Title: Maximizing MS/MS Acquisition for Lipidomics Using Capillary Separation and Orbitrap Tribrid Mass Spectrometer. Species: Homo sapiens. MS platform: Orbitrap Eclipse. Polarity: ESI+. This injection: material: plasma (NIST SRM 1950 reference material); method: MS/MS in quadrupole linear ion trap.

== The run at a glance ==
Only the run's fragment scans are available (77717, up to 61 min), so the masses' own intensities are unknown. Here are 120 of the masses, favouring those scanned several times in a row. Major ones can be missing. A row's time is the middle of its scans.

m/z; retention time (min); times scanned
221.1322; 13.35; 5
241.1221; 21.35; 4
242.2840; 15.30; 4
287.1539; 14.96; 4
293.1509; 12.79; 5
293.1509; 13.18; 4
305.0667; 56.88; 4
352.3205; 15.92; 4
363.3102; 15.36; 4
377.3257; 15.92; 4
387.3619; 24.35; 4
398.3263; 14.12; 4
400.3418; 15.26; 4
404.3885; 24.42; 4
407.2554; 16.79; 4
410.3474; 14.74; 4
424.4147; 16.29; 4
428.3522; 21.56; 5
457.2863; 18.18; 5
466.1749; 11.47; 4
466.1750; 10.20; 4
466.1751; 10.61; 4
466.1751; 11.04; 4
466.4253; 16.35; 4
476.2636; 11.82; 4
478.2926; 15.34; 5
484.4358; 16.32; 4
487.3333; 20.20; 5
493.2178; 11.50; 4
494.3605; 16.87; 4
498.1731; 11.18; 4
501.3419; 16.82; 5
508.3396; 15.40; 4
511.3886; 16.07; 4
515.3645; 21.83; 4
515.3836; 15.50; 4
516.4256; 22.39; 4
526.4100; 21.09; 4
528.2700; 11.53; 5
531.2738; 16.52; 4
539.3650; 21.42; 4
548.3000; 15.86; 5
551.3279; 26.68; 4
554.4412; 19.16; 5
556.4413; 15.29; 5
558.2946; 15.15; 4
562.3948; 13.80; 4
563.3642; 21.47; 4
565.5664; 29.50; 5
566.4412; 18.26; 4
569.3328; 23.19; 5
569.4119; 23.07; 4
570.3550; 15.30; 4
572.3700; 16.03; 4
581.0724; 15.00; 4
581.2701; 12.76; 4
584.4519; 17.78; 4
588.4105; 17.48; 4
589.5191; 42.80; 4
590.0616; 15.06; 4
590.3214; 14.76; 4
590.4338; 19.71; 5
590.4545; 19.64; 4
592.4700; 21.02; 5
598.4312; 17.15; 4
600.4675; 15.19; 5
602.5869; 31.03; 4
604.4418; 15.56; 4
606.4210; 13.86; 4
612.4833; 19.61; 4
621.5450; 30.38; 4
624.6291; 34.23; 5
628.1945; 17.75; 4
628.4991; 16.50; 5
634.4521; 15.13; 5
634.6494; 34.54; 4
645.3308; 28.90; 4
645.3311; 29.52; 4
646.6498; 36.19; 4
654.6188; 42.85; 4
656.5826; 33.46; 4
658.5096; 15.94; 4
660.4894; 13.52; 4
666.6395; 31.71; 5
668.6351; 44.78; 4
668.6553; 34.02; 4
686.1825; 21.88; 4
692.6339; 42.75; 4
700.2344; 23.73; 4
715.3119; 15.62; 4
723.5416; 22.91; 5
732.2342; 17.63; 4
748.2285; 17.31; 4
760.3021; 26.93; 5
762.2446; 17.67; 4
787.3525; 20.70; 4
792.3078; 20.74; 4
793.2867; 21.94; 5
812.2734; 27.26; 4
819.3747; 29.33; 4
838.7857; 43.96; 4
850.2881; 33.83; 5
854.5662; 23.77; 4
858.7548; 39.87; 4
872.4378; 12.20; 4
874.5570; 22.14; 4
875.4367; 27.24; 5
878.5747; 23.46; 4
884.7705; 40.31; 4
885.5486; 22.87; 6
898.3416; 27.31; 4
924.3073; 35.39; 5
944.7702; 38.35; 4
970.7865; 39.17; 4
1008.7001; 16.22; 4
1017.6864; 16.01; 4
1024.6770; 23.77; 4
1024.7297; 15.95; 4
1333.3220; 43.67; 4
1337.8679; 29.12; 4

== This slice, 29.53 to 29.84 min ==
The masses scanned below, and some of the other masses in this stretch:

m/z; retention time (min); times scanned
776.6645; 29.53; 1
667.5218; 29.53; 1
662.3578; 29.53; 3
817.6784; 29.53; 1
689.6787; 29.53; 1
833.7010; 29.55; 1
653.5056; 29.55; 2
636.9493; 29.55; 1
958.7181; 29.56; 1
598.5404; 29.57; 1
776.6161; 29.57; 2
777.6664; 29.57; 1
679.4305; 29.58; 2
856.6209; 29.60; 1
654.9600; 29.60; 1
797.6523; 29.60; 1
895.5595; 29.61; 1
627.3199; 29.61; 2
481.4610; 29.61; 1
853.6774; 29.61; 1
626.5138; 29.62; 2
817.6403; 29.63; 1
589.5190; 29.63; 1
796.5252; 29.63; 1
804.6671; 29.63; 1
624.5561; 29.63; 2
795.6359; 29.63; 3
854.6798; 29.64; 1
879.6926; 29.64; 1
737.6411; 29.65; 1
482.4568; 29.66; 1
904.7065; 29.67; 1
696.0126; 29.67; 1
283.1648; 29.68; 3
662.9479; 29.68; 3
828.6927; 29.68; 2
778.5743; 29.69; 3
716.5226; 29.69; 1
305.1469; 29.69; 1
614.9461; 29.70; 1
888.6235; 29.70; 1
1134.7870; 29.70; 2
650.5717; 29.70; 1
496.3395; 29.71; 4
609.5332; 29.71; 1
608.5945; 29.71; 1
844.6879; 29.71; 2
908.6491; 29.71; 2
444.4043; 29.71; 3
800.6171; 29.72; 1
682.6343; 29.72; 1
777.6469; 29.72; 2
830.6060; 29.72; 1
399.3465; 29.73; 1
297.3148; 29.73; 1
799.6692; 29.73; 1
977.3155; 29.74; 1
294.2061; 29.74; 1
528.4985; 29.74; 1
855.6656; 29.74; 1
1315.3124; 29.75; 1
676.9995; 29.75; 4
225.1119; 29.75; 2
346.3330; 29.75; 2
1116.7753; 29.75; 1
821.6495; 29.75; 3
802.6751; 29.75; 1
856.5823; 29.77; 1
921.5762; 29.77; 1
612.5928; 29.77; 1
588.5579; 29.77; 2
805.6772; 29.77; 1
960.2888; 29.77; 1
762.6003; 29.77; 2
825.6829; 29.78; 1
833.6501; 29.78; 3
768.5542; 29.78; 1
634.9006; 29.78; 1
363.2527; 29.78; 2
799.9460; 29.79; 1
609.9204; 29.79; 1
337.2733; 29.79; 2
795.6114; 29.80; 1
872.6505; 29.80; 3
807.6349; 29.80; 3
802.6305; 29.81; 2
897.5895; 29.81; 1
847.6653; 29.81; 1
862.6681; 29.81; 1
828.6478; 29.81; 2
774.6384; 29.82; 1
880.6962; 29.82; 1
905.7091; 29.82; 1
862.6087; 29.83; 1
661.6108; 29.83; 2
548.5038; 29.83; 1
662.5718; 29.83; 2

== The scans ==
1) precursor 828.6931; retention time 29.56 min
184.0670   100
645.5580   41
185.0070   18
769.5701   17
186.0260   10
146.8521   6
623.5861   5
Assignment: Tentative composition C47H95N3O6P+. This ion alone may not settle the call. Much of the strong signal is not assigned to this ion.

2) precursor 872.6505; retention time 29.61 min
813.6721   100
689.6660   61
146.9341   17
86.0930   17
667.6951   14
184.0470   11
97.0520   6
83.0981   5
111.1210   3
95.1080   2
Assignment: Ion formula C50H92NNaO7P+; adduct and structure open. A better scan would help confirm this. Much of the strong signal is not assigned to this ion.

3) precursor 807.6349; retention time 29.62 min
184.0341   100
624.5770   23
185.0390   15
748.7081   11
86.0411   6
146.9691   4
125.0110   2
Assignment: Tentative composition C45H89N2NaO6P+. This ion alone may not settle the call.

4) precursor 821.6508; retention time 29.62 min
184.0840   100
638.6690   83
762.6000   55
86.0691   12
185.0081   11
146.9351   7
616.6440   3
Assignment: C46H91N2NaO6P+; most likely C46H91N2O6P as [M+Na]+. No structure assigned. A better scan would help confirm this.
Peak assignments:
  184.0840: C8H12N2O3+•

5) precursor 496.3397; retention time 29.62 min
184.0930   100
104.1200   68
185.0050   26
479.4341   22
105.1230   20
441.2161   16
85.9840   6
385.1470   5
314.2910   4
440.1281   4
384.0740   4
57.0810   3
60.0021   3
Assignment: Ion formula C24H51NO7P+; adduct and structure open. A better scan would help confirm this. Much of the strong signal is not assigned to this ion.

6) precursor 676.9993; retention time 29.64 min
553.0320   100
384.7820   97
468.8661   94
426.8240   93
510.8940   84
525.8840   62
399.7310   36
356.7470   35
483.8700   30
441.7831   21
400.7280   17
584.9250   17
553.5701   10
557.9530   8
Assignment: Reads as inorganic or metal-containing ion.

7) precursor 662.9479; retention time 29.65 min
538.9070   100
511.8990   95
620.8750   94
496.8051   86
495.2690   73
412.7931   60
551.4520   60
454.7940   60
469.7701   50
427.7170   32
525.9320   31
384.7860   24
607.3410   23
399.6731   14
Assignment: Reads as inorganic or metal-containing ion.

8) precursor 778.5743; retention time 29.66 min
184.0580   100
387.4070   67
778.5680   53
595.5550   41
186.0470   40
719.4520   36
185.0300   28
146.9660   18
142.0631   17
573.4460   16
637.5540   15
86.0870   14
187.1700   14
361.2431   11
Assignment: Tentative composition C45H81NO7P+.

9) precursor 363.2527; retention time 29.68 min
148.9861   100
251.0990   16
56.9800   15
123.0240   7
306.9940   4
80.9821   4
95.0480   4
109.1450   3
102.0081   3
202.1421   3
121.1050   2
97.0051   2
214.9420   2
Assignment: Tentative composition C22H35O4+. A better scan would help confirm this. Much of the strong signal is not assigned to this ion.

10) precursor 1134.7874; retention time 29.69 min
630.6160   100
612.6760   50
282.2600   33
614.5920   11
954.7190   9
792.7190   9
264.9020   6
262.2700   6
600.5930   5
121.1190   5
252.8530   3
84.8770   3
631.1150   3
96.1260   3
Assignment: C60H112NO18+; most likely C60H111NO18 as [M+H]+. No structure assigned.
Ranked candidates for C60H111NO18 [M+H]+:
  CCCCCCCCC=CCCCCCCCCCCCCCC(=O)NC(COC1OC(CO)C(OC2OC(CO)C(OC3OC(CO)C(O)C(O)C3O)C(O)C2O)C(O)C1O)C(O)C=CCCCCCCCCCCCCC (0.19)
  iGb3Cer d18:1/24:1, CCCCCCCCC=CCCCCCCCCCCCCCC(=O)NC(COC1OC(CO)C(OC2OC(CO)C(O)C(OC3OC(CO)C(O)C(O)C3O)C2O)C(O)C1O)C(O)C=CCCCCCCCCCCCCC (0.06)
  not listed (0.75)
Peak assignments:
  630.6160: C42H80NO2+

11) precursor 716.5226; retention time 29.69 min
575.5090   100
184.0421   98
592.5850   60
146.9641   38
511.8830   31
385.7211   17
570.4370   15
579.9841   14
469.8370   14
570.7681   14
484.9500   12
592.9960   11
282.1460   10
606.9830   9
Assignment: Tentative composition C39H75NO8P+.

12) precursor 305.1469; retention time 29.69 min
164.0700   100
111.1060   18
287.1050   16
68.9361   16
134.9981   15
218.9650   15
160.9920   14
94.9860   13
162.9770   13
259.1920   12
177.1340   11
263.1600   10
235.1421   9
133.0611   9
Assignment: Tentative composition C14H22N2NaO4+. This ion alone may not settle the call.

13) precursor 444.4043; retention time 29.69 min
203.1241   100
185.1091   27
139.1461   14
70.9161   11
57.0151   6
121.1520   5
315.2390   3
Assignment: Ion formula C26H54NO4+; adduct and structure open. A better scan would help confirm this. Much of the strong signal is not assigned to this ion.

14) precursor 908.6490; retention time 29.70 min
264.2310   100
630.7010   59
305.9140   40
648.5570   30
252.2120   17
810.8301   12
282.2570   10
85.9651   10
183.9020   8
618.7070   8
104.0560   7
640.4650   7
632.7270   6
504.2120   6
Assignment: Tentative composition C48H94NO12S+.
Peak assignments:
  264.2310: C17H30NO+
  648.5570: C37H78NO5S+

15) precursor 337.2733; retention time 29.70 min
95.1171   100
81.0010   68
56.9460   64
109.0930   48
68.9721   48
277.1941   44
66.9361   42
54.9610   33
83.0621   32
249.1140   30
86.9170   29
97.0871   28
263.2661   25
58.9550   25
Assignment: Ion formula C21H37O3+; adduct and structure open. Possibly formed in the source. Much of the strong signal is not assigned to this ion.

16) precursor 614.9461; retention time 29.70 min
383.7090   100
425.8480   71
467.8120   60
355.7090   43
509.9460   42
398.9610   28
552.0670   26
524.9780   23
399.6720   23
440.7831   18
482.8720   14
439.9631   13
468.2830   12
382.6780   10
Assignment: Reads as inorganic or metal-containing ion.

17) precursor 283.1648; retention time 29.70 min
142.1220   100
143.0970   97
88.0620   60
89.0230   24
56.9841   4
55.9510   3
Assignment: Tentative composition C14H23N2O4+. A better scan would help confirm this.
Ranked candidates for C7H11NO2 [2M+H]+:
  1-morpholin-4-ylprop-2-en-1-one, C=CC(=O)N1CCOCC1 (0.24)
  not listed (0.76)
Peak assignments:
  89.0230: C3H5O3+
  142.1220: C8H16NO+

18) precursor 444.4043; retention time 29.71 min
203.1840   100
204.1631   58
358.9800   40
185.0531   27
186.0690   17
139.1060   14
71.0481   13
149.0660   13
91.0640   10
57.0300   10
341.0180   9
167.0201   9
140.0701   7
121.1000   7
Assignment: Tentative composition C26H54NO4+. Much of the strong signal is not assigned to this ion.

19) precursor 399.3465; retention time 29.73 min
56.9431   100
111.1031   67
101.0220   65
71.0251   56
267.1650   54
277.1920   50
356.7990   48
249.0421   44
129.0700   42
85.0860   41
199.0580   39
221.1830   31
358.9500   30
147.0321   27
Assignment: Unassigned.

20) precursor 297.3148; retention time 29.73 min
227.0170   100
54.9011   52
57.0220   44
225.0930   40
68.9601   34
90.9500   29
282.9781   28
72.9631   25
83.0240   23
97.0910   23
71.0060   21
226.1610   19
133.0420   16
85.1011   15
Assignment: No annotation.

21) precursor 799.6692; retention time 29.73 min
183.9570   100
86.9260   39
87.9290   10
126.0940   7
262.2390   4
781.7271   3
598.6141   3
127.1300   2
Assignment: Ion formula C46H92N2O6P+; adduct and structure open. A better scan would help confirm this.

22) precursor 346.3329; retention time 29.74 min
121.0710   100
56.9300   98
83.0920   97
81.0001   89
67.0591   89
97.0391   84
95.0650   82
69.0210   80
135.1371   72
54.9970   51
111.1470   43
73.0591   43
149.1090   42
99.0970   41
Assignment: No confident match or formula.

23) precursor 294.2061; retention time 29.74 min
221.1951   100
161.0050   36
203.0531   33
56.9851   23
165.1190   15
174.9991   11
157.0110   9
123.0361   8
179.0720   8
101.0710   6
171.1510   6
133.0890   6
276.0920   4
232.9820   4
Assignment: Tentative composition C17H28NO3+. A better scan would help confirm this. Much of the strong signal is not assigned to this ion.

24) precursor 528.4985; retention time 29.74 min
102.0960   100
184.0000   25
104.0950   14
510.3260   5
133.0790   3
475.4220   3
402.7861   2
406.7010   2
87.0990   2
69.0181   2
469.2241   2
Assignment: Tentative composition C32H66NO4+. Much of the strong signal is not assigned to this ion.

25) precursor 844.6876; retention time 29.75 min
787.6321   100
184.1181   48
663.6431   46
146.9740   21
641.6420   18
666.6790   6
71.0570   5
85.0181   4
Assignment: Tentative composition C47H95N3O7P+. This ion alone may not settle the call.
Peak assignments:
  641.6420: C41H85O4+
  787.6321: C44H88N2O7P+ loss of C3H7N

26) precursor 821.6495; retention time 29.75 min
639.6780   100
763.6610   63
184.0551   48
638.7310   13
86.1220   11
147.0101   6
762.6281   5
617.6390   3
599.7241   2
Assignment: Ion formula C46H91N2NaO6P+; adduct and structure open. A better scan would help confirm this.

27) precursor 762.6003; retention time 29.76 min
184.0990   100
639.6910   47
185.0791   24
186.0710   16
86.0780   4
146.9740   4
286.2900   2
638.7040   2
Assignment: Tentative composition C42H85NO8P+. Much of the strong signal is not assigned to this ion.

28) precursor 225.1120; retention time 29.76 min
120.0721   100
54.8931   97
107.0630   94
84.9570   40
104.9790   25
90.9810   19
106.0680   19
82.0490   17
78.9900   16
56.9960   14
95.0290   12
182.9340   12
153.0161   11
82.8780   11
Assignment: Ion formula C12H17O4+; adduct and structure open. A better scan would help confirm this. Much of the strong signal is not assigned to this ion.

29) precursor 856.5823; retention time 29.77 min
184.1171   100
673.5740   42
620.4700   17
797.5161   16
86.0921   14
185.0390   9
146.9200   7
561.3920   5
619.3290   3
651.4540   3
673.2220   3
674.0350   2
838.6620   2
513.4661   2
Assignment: Tentative composition C48H84NNaO8P+. Much of the strong signal is not assigned to this ion.

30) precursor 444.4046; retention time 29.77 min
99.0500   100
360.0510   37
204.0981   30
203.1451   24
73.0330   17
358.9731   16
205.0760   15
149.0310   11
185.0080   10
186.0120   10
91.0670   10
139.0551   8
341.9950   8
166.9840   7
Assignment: Ion formula C26H54NO4+; adduct and structure open. A better scan would help confirm this. Much of the strong signal is not assigned to this ion.

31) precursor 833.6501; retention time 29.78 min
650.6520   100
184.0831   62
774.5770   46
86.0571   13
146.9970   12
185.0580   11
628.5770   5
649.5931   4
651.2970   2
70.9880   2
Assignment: Tentative composition C47H91N2NaO6P+. A better scan would help confirm this.
Peak assignments:
  184.0831: C8H12N2O3+•
  628.5770: C38H79NO3P+
  774.5770: C44H82NNaO6P+ loss of C3H9N

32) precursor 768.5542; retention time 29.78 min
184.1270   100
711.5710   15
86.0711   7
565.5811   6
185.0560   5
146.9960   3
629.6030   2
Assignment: Tentative composition C43H79NO8P+. Much of the strong signal is not assigned to this ion.

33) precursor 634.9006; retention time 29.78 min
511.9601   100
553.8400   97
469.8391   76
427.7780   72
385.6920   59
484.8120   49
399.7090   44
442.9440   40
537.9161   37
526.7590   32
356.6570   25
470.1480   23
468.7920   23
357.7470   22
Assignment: Reads as inorganic or metal-containing ion.

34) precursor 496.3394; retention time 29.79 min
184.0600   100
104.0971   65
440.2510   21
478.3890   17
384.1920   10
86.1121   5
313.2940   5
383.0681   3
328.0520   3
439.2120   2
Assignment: Tentative composition C24H51NO7P+.

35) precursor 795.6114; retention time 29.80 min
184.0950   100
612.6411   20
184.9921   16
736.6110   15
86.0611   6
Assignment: Tentative composition C48H84NaO7+. This ion alone may not settle the call. Much of the strong signal is not assigned to this ion.

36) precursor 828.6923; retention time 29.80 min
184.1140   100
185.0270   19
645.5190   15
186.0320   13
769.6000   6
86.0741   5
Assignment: Tentative composition C47H95N3O6P+. This ion alone may not settle the call.

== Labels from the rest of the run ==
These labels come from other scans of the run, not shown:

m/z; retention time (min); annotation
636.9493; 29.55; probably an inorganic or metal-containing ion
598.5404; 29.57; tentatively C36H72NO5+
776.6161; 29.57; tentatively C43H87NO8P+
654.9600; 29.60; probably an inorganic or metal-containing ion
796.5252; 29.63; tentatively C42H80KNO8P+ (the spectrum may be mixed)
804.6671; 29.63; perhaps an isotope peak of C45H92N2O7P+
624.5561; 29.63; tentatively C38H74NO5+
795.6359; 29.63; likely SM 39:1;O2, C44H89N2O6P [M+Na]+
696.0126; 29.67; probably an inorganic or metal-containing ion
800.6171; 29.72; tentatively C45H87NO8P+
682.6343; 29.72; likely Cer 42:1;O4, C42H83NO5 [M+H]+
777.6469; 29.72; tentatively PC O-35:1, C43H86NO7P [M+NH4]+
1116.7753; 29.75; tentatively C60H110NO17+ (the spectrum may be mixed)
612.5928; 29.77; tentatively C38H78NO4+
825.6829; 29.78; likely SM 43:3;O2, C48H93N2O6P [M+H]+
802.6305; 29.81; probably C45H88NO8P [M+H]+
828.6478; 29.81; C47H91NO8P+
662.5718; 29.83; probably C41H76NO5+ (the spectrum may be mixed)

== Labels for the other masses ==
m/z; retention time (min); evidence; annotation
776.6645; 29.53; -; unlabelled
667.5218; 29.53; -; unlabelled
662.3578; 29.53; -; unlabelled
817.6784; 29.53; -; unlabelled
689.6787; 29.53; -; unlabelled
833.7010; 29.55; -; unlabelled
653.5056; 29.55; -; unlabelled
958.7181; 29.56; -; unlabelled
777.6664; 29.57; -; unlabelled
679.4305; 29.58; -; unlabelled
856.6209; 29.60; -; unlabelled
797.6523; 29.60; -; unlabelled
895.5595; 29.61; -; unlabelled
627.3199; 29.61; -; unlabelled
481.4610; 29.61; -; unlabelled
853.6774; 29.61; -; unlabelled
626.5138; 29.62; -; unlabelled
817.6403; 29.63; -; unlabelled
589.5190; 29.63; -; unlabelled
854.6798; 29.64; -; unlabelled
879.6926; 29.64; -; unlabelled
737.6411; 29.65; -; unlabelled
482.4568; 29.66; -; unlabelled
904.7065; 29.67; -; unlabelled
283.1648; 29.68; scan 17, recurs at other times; tentatively C14H23N2O4+ (perhaps background, or a peak's tail)
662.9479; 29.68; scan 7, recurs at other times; probably an inorganic or metal-containing ion (perhaps background, or a peak's tail)
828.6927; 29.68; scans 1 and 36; tentatively C47H95N3O6P+ (the spectrum may be mixed)
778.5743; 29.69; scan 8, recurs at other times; tentatively C45H81NO7P+ (perhaps background, or a peak's tail)
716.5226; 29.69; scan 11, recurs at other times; tentatively C39H75NO8P+ (perhaps background, or a peak's tail)
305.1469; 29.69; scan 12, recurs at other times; tentatively C14H22N2NaO4+ (perhaps background, or a peak's tail)
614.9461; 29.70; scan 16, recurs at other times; probably an inorganic or metal-containing ion (perhaps background, or a peak's tail)
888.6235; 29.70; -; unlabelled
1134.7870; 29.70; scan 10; probably C60H111NO18 [M+H]+
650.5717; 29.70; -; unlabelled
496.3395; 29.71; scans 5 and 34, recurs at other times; probably C24H51NO7P+ (the spectrum may be mixed) (perhaps background, or a peak's tail)
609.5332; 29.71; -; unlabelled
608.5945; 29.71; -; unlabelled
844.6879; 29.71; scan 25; tentatively C47H95N3O7P+
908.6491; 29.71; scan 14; tentatively C48H94NO12S+
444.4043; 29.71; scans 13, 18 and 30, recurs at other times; probably C26H54NO4+ (the spectrum may be mixed) (perhaps background, or a peak's tail)
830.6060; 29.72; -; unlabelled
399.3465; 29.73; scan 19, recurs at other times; unlabelled (perhaps background, or a peak's tail)
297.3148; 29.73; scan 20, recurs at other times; unlabelled (perhaps background, or a peak's tail)
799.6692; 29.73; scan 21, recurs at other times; probably C46H92N2O6P+ (perhaps background, or a peak's tail)
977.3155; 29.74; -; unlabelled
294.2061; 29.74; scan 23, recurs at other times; tentatively C17H28NO3+ (the spectrum may be mixed) (perhaps background, or a peak's tail)
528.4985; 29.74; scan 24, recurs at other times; tentatively C32H66NO4+ (the spectrum may be mixed) (perhaps background, or a peak's tail)
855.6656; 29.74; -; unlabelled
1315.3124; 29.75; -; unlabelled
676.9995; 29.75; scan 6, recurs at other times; probably an inorganic or metal-containing ion (perhaps background, or a peak's tail)
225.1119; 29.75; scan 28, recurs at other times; probably C12H17O4+ (the spectrum may be mixed) (perhaps background, or a peak's tail)
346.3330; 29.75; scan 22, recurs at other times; unlabelled (perhaps background, or a peak's tail)
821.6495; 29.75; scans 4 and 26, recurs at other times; probably C46H91N2O6P [M+Na]+ (perhaps background, or a peak's tail)
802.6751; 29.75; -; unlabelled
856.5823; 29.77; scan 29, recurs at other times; tentatively C48H84NNaO8P+ (the spectrum may be mixed) (perhaps background, or a peak's tail)
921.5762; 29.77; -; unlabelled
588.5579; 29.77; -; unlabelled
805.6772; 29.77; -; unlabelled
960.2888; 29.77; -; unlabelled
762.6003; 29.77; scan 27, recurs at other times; tentatively C42H85NO8P+ (the spectrum may be mixed) (perhaps background, or a peak's tail)
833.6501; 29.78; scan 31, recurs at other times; tentatively C47H91N2NaO6P+ (perhaps background, or a peak's tail)
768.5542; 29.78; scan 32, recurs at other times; tentatively C43H79NO8P+ (the spectrum may be mixed) (perhaps background, or a peak's tail)
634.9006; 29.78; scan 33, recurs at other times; probably an inorganic or metal-containing ion (perhaps background, or a peak's tail)
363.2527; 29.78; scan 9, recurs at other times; tentatively C22H35O4+ (the spectrum may be mixed) (perhaps background, or a peak's tail)
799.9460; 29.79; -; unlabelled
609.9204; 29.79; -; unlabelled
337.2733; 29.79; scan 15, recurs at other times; probably C21H37O3+ (the spectrum may be mixed) (perhaps background, or a peak's tail)
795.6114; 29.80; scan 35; tentatively C48H84NaO7+ (the spectrum may be mixed)
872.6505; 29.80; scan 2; probably C50H92NNaO7P+ (the spectrum may be mixed)
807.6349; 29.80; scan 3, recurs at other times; tentatively C45H89N2NaO6P+ (perhaps background, or a peak's tail)
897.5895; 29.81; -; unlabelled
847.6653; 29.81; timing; probably [M+Na]+ of the molecule that gives 825.6829 (likely SM 43:3;O2)
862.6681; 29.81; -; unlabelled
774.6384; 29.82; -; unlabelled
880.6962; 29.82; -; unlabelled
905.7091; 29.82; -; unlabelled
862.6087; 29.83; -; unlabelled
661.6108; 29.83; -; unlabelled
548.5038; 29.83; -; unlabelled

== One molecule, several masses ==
- At 29.78 min, 2 masses probably come from one molecule, likely SM 43:3;O2 (C48H93N2O6P): 825.6829 [M+H]+ and 847.6653 [M+Na]+.